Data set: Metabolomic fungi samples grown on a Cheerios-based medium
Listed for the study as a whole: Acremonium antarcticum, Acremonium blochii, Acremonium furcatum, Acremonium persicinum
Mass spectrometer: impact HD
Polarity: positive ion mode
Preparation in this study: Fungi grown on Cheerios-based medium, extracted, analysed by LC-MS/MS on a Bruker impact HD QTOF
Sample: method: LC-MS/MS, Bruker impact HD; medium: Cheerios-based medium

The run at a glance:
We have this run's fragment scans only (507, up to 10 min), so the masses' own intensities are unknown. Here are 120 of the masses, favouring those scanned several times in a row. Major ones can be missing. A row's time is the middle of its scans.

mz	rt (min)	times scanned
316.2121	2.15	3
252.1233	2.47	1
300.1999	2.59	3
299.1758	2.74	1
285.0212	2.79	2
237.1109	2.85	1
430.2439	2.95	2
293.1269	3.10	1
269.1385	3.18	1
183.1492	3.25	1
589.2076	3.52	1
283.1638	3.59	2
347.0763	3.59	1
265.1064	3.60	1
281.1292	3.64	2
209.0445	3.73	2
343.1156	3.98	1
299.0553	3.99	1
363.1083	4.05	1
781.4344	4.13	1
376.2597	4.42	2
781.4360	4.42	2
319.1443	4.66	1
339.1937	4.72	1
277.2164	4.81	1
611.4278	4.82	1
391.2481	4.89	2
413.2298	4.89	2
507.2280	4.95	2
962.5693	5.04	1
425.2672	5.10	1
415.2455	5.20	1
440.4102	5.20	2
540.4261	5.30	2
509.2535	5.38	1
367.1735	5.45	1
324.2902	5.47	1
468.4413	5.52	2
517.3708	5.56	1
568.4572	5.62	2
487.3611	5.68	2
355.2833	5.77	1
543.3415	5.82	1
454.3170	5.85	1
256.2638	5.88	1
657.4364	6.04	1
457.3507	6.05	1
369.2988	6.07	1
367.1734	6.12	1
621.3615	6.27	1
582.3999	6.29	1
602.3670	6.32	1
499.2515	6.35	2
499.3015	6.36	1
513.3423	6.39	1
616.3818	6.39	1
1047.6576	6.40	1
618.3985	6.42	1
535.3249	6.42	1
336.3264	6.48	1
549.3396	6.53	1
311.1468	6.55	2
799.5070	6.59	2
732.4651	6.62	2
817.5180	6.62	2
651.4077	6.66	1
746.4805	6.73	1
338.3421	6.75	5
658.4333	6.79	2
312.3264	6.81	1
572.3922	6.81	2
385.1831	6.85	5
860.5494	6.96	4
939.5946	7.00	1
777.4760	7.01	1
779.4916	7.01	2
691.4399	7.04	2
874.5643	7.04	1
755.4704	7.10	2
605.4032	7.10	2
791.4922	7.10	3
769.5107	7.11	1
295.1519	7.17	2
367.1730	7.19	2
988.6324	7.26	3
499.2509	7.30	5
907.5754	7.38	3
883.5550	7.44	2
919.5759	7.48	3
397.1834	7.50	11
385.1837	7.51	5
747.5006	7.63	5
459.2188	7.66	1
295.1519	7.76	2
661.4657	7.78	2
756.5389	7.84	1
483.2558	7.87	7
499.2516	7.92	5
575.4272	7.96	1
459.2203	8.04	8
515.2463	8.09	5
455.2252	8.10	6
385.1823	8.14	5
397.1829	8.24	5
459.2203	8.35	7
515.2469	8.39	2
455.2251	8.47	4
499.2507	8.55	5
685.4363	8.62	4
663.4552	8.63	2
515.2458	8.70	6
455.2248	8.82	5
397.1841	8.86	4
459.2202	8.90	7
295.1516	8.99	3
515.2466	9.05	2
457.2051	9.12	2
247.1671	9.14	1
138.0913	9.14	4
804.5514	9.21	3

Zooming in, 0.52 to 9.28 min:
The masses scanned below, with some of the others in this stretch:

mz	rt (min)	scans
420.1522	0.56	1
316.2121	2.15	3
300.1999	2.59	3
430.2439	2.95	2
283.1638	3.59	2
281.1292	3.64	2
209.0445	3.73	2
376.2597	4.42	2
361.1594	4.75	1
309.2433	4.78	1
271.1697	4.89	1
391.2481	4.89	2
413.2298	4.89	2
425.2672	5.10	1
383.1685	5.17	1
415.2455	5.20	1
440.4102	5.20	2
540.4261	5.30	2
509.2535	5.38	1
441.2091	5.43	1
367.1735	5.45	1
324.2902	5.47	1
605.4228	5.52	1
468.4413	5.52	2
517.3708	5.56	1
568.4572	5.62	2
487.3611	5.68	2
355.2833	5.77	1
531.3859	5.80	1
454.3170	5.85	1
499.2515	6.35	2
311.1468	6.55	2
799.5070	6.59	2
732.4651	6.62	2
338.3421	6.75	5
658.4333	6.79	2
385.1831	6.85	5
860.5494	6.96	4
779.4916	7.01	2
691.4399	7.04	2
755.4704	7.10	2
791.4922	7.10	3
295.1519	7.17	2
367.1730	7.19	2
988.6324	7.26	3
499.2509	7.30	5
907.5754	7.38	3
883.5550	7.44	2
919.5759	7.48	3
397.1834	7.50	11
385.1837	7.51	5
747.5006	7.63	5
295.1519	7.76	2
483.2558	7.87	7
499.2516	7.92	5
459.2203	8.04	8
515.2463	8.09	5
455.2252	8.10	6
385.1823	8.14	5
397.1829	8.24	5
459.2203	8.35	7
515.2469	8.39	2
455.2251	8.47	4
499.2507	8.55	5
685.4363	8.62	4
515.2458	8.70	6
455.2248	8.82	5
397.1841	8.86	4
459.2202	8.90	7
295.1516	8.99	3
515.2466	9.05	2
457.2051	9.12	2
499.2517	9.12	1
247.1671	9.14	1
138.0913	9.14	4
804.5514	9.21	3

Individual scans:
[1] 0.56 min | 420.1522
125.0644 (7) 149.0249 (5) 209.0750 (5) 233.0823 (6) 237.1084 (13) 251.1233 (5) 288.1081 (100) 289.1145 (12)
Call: Mass differences fit C5H8O4 to 288.1081.

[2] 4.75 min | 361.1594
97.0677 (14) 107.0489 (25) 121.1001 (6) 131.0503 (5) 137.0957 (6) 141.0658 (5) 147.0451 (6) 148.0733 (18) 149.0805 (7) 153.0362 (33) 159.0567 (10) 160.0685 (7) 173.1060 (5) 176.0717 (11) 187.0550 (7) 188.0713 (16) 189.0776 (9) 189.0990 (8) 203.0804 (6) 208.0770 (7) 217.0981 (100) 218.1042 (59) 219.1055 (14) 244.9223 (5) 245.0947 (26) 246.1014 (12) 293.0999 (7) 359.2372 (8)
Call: [M+H]+ of C19H24N2O3S, probably Fusaperazine E, CSC1C(=O)N(C)C(=Cc2ccc(OCC=C(C)C)cc2)C(=O)N1C.
Candidates for C19H24N2O3S [M+H]+, with the chance of each:
- Fusaperazine E, CSC1C(=O)N(C)C(=Cc2ccc(OCC=C(C)C)cc2)C(=O)N1C: 0.81
- not listed: 0.19

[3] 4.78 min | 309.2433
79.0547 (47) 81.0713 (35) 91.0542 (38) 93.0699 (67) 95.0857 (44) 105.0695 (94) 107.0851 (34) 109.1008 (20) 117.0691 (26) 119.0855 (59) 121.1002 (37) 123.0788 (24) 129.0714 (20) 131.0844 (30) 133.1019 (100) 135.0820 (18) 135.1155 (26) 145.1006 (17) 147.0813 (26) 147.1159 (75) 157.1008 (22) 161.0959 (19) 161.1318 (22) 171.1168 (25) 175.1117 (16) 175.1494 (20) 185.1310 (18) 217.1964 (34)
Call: Tentatively the lipid FA 18:3;O methyl ester (C19H32O3, [M+H]+).

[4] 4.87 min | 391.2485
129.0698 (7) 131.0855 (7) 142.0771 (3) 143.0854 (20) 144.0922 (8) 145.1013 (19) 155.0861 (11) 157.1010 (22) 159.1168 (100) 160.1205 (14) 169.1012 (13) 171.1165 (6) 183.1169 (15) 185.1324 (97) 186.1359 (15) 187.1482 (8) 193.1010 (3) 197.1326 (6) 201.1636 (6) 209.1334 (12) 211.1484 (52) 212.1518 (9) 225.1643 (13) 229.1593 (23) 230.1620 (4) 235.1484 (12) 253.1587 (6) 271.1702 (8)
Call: Mevastatin, C23H34O5, [M+H]+, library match (level 2). SMILES CCC(C)C(=O)OC1CCC=C2C=CC(C)C(CCC3CC(O)CC(=O)O3)C21

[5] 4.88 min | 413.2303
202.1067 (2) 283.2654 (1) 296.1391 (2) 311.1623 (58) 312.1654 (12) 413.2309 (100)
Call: Elutes with scan 4, and together they fit one molecule, C23H34O5, as [M+H]+ there and [M+Na]+ here. [M+Na]+ of C23H34O5; best candidate, uncertain: Mevastatin, CCC(C)C(=O)OC1CCC=C2C=CC(C)C(CCC3CC(O)CC(=O)O3)C21. Class: Lactones.
Candidates for C23H34O5 [M+Na]+, with the chance of each:
- Mevastatin, CCC(C)C(=O)OC1CCC=C2C=CC(C)C(CCC3CC(O)CC(=O)O3)C21: 0.63
- CCC(C)C(=O)OC1CC(C)C=C2C=CCC(CCC3CC(O)CC(=O)O3)C21: 0.14
- CCC(C)C(=O)OC1CC(C)C=C2C=CC(C)C(CC3CC(O)CC(=O)O3)C21: 0.07
- CCC(C)C(=O)OC12CCC(O)C=C1C=CC(C)C2CCC1CCCC(=O)O1: 0.03
- not listed: 0.13

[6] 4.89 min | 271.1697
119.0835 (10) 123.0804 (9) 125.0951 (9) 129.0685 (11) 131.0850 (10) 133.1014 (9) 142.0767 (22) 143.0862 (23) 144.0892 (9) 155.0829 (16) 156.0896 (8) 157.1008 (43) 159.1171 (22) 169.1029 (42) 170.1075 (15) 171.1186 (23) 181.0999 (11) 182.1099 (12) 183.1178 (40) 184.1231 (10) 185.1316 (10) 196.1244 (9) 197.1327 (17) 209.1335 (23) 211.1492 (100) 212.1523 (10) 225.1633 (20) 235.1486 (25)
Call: Mass differences fit 2 H2O to 235.1486, CH2O2 to 225.1633, C2H4O2 to 211.1492. Best ion formula, uncertain: C18H23O2+. Another ion of the same compound would help confirm this.

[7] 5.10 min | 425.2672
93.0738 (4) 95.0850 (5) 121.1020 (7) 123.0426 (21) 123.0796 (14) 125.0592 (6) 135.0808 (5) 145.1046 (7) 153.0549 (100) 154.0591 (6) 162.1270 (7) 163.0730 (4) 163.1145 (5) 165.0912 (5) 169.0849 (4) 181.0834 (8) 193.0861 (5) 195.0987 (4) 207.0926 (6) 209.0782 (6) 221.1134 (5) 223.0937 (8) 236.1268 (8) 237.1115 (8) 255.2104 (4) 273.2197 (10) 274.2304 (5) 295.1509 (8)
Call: Low-mass fragments fit 153.0549 C8H9O3+, 125.0592 C7H9O2+.

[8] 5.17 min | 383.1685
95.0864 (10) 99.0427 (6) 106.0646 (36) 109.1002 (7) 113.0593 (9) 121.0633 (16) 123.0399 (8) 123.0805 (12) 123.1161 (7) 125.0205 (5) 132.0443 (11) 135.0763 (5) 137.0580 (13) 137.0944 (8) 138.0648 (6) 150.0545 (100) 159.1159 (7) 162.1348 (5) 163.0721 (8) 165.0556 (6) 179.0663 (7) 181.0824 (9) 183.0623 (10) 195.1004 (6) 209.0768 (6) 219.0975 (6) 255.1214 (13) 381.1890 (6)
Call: Low-mass fragments fit 123.0805 C8H11O+, 113.0593 C6H9O2+, 106.0646 C7H8N+.

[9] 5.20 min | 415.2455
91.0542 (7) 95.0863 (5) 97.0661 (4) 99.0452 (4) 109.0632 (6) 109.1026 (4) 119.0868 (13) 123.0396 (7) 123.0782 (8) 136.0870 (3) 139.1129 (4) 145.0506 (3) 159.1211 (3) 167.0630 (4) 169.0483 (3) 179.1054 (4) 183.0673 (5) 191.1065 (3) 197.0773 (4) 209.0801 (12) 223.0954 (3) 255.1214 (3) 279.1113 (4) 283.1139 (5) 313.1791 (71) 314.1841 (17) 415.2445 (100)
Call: Best ion formula, uncertain: C23H36NaO5+.
Candidates for C23H36O5 [M+Na]+, with the chance of each:
- CCC(C)C(=O)OC1CCCC2C=CC(C)C(CCC3CC(O)CC(=O)O3)C21: 0.05
- CCC(C)C(=O)OC1CC(C)CC2C=CCC(CCC3CC(O)CC(=O)O3)C21: 0.04
- CCC(C)C(=O)OC1CCC=C2C=CC(C)C(CCCCC(O)CC(=O)O)C21: 0.04
- not listed: 0.87

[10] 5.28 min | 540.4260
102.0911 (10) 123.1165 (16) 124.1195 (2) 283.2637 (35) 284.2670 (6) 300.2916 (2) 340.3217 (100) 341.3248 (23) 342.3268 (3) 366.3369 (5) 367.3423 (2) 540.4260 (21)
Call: Likely formula C31H57NO6 ([M+H]+, ion C31H58NO6+). Class: Fatty Acyls.
Candidates for C31H57NO6 [M+H]+, with the chance of each:
- CCCCCCCCCCCCCCCC(=O)OCCN1C(C)(C)CC(OC(=O)CCC(=O)O)CC1(C)C (in silico): 0.23
- not listed: 0.77

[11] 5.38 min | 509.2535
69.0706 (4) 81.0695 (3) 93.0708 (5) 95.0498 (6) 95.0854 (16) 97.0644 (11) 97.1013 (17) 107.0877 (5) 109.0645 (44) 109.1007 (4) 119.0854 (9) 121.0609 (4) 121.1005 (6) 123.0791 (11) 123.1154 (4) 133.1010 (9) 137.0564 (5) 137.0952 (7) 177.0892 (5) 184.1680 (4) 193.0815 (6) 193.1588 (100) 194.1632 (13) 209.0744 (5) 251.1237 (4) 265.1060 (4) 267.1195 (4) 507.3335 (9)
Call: Low-mass fragments fit 133.1010 C10H13+, 109.0645 C7H9O+, 97.1013 C7H13+, 97.0644 C6H9O+, 95.0854 C7H11+.

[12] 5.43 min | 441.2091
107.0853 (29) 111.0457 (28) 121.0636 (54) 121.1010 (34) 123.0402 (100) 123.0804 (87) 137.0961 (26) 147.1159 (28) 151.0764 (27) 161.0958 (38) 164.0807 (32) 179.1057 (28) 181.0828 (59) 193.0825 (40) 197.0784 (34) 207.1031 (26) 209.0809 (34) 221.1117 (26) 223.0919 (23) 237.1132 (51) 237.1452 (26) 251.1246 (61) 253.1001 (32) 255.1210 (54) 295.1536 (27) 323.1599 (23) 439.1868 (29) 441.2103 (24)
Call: Likely formula C20H34O9 ([M+Na]+, ion C20H34NaO9+). This scan alone may not settle the call.

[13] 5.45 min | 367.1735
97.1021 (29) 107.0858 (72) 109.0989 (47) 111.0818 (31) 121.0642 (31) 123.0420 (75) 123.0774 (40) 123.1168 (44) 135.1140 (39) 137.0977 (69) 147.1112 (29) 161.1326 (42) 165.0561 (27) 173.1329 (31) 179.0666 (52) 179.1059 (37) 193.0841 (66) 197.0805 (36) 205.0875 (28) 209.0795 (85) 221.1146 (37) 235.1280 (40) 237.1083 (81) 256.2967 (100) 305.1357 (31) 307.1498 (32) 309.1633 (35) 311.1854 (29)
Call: Mass differences fit C6H10O4 to 221.1146. Best ion formula, uncertain: C17H28NaO7+. The call may need more than this one scan.

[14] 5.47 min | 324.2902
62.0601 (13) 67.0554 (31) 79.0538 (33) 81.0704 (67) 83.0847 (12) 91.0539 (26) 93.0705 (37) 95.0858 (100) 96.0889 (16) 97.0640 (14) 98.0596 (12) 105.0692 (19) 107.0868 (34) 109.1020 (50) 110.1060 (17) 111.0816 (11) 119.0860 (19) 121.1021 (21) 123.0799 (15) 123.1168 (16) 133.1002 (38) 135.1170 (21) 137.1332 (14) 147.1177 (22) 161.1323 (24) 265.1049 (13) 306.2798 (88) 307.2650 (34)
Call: Mass differences fit H2O to 306.2798. Likely formula C20H37NO2 ([M+H]+, ion C20H38NO2+).

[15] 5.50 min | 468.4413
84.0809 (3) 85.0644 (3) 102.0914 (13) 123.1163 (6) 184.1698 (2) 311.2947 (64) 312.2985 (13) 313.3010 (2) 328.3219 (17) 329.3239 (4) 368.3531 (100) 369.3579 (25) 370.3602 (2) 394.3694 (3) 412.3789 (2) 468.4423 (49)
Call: Tentatively CCCCCCCCCCCCCCCCCC(=O)OCCN1C(C)(C)CC(O)CC1(C)C or a related isomer (C29H57NO3, [M+H]+).

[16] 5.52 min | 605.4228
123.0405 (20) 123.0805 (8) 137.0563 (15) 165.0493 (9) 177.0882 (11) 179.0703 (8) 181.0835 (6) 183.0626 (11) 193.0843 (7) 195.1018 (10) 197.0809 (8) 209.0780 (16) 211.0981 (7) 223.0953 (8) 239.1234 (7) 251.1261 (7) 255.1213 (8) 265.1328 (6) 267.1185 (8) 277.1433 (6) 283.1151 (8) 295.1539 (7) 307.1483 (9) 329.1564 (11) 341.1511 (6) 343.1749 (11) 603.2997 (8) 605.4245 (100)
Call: Low-mass fragments fit 123.0805 C8H11O+.

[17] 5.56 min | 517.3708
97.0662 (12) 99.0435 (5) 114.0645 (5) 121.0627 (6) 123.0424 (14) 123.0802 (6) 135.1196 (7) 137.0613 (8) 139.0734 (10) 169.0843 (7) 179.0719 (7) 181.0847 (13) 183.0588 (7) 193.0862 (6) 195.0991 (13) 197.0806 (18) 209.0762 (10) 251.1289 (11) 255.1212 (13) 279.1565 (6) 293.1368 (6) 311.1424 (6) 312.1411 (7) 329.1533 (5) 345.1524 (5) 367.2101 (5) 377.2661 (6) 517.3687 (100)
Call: Best ion formula, uncertain: C26H54NaO8+. Another ion of the same compound would help confirm this.

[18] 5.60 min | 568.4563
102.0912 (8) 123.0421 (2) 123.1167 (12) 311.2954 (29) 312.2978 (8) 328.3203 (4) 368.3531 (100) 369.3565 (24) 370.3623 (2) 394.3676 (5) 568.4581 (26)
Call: Likely formula C33H61NO6 ([M+H]+, ion C33H62NO6+).
Candidates for C33H61NO6 [M+H]+, with the chance of each:
- CCCCCCCCCCCCCCCCCC(=O)OCCN1C(C)(C)CC(OC(=O)CCC(=O)O)CC1(C)C (in silico): 0.21
- not listed: 0.79

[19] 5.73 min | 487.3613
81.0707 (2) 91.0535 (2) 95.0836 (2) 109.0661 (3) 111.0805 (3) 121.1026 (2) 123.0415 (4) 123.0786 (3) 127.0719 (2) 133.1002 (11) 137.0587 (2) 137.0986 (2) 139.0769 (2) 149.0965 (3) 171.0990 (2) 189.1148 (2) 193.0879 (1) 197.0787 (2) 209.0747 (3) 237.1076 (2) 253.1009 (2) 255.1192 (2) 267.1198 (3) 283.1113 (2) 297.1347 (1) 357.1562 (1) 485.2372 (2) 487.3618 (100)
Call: Low-mass fragments fit 149.0965 C10H13O+, 111.0805 C7H11O+.

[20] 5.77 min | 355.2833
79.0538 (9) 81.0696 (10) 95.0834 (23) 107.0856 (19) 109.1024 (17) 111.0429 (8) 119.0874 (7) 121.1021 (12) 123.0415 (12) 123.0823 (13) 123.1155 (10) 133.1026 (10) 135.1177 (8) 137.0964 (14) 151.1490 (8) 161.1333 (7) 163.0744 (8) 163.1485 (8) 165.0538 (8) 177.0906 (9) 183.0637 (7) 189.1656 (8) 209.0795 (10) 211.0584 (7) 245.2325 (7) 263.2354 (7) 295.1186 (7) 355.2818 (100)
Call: Low-mass fragments fit 163.1485 C12H19+, 137.0964 C9H13O+, 107.0856 C8H11+, 81.0696 C6H9+, 79.0538 C6H7+.

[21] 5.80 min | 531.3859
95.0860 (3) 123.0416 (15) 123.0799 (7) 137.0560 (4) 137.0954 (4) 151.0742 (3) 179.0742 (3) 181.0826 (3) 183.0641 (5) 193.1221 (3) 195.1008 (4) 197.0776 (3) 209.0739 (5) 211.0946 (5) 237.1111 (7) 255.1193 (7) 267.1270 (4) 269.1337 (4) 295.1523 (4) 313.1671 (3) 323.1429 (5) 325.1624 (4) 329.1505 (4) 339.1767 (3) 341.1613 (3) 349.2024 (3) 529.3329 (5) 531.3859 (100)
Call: Low-mass fragments fit 95.0860 C7H11+.

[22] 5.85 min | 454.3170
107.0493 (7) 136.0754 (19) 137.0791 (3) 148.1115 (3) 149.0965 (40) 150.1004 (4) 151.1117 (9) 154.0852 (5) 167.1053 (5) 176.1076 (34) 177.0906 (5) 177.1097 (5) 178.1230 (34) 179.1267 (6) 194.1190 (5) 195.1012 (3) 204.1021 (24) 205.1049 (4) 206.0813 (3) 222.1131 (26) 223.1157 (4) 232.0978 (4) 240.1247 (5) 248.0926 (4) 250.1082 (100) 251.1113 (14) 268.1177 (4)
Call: Best ion formula, uncertain: C25H44NO6+. Another ion of the same compound would help confirm this.

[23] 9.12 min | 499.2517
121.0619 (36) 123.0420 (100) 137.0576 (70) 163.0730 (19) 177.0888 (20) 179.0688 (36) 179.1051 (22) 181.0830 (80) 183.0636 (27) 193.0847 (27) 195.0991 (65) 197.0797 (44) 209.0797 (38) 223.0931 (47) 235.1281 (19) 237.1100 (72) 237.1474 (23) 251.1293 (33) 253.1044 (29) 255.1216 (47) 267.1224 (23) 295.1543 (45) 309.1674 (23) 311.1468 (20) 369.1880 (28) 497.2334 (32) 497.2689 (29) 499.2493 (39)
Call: Best ion formula, uncertain: C23H40NaO10+. This scan alone may not settle the call.

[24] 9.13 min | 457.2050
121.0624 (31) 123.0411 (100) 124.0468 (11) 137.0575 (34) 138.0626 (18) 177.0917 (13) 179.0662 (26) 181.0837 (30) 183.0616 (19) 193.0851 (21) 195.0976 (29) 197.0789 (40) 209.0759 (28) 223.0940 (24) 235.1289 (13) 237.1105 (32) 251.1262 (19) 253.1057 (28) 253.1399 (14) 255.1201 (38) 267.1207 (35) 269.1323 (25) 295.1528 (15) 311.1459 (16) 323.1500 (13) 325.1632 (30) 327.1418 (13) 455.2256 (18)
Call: Mass differences fit C5H8O4 to 325.1632, C6H10O4 to 311.1459. Likely formula C20H34O10 ([M+Na]+, ion C20H34NaO10+).

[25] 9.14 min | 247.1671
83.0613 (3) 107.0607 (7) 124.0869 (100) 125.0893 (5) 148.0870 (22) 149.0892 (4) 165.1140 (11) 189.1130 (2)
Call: Best ion formula, uncertain: C12H19N6+.

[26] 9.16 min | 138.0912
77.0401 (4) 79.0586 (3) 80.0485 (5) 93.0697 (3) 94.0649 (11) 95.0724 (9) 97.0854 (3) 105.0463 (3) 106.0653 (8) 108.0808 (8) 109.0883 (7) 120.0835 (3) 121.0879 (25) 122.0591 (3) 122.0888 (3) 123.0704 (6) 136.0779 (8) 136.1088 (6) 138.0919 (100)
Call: Mass differences fit CH2O to 108.0808, CH4O to 106.0653, CH3NO to 93.0697. Likely formula C8H11NO ([M+H]+, ion C8H12NO+). This scan alone may not settle the call.

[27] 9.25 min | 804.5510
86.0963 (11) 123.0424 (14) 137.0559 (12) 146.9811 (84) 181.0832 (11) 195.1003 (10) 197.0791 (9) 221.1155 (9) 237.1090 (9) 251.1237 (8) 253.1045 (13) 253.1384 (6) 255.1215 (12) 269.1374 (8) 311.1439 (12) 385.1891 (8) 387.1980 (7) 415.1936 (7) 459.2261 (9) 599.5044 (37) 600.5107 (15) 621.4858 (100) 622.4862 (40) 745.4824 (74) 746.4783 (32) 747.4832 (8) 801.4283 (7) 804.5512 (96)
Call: Probably PC O-36:5;O, C44H80NO8P, as [M+Na]+.

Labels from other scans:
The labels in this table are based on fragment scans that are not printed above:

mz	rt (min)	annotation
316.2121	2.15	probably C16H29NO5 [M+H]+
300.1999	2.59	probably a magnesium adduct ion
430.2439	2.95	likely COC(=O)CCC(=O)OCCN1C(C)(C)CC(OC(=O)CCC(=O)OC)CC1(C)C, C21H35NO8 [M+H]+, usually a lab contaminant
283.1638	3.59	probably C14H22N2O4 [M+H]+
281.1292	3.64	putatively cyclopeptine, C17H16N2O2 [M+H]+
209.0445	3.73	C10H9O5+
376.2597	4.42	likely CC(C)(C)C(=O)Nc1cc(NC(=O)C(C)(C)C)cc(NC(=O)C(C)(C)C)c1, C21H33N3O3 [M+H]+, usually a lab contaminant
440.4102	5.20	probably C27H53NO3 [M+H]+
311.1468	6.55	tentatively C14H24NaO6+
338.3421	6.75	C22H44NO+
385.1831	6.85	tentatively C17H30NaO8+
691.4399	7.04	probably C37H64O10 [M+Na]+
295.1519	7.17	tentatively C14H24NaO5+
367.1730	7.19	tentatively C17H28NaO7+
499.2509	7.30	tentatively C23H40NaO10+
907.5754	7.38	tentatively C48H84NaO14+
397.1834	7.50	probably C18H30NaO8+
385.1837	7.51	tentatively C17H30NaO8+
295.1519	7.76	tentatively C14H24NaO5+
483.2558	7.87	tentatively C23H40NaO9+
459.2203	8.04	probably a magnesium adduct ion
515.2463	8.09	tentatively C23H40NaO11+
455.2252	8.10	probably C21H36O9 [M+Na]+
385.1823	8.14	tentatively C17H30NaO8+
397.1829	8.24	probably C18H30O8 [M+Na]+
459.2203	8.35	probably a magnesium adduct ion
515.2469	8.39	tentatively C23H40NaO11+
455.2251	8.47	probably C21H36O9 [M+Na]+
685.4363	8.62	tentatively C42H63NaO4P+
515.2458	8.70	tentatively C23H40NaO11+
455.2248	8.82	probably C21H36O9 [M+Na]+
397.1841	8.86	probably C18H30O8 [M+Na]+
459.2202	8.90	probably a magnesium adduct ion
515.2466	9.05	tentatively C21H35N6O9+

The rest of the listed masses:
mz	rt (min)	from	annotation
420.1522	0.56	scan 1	unknown
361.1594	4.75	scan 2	likely Fusaperazine E, C19H24N2O3S [M+H]+
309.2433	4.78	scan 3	tentatively FA 18:3;O methyl ester, C19H32O3 [M+H]+
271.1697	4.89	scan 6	tentatively C18H23O2+
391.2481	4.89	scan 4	putatively Mevastatin, C23H34O5 [M+H]+
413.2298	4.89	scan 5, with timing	probably [M+Na]+ of the molecule that gives 391.2481 (putatively Mevastatin)
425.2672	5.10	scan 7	unknown
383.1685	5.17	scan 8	unknown
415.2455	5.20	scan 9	tentatively C23H36NaO5+
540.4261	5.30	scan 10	probably C31H57NO6 [M+H]+
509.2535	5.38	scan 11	unknown
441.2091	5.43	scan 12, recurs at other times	probably C20H34O9 [M+Na]+ (perhaps background, or a peak's tail)
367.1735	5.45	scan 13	tentatively C17H28NaO7+
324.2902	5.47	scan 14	probably C20H37NO2 [M+H]+
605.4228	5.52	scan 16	unknown
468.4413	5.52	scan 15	tentatively CCCCCCCCCCCCCCCCCC(=O)OCCN1C(C)(C)CC(O)CC1(C)C or an isomer, C29H57NO3 [M+H]+, usually a lab contaminant
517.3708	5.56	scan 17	tentatively C26H54NaO8+
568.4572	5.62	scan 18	probably C33H61NO6 [M+H]+
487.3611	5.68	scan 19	unknown
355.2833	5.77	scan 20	unknown
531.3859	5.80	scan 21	unknown
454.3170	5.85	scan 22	tentatively C25H44NO6+
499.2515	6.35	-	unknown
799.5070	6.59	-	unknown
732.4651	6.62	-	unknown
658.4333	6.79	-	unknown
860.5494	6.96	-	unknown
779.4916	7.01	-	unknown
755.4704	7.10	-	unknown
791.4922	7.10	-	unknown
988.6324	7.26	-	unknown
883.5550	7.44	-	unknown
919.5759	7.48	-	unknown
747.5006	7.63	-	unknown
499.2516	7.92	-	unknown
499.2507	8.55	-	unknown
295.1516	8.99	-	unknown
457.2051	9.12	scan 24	probably C20H34O10 [M+Na]+
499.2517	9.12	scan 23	tentatively C23H40NaO10+
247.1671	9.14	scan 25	tentatively C12H19N6+
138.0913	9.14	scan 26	probably C8H11NO [M+H]+
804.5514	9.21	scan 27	likely PC O-36:5;O, C44H80NO8P [M+Na]+

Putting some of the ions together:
- At 4.89 min, 2 masses probably come from one molecule, putatively Mevastatin (C23H34O5): 391.2481 [M+H]+ and 413.2298 [M+Na]+.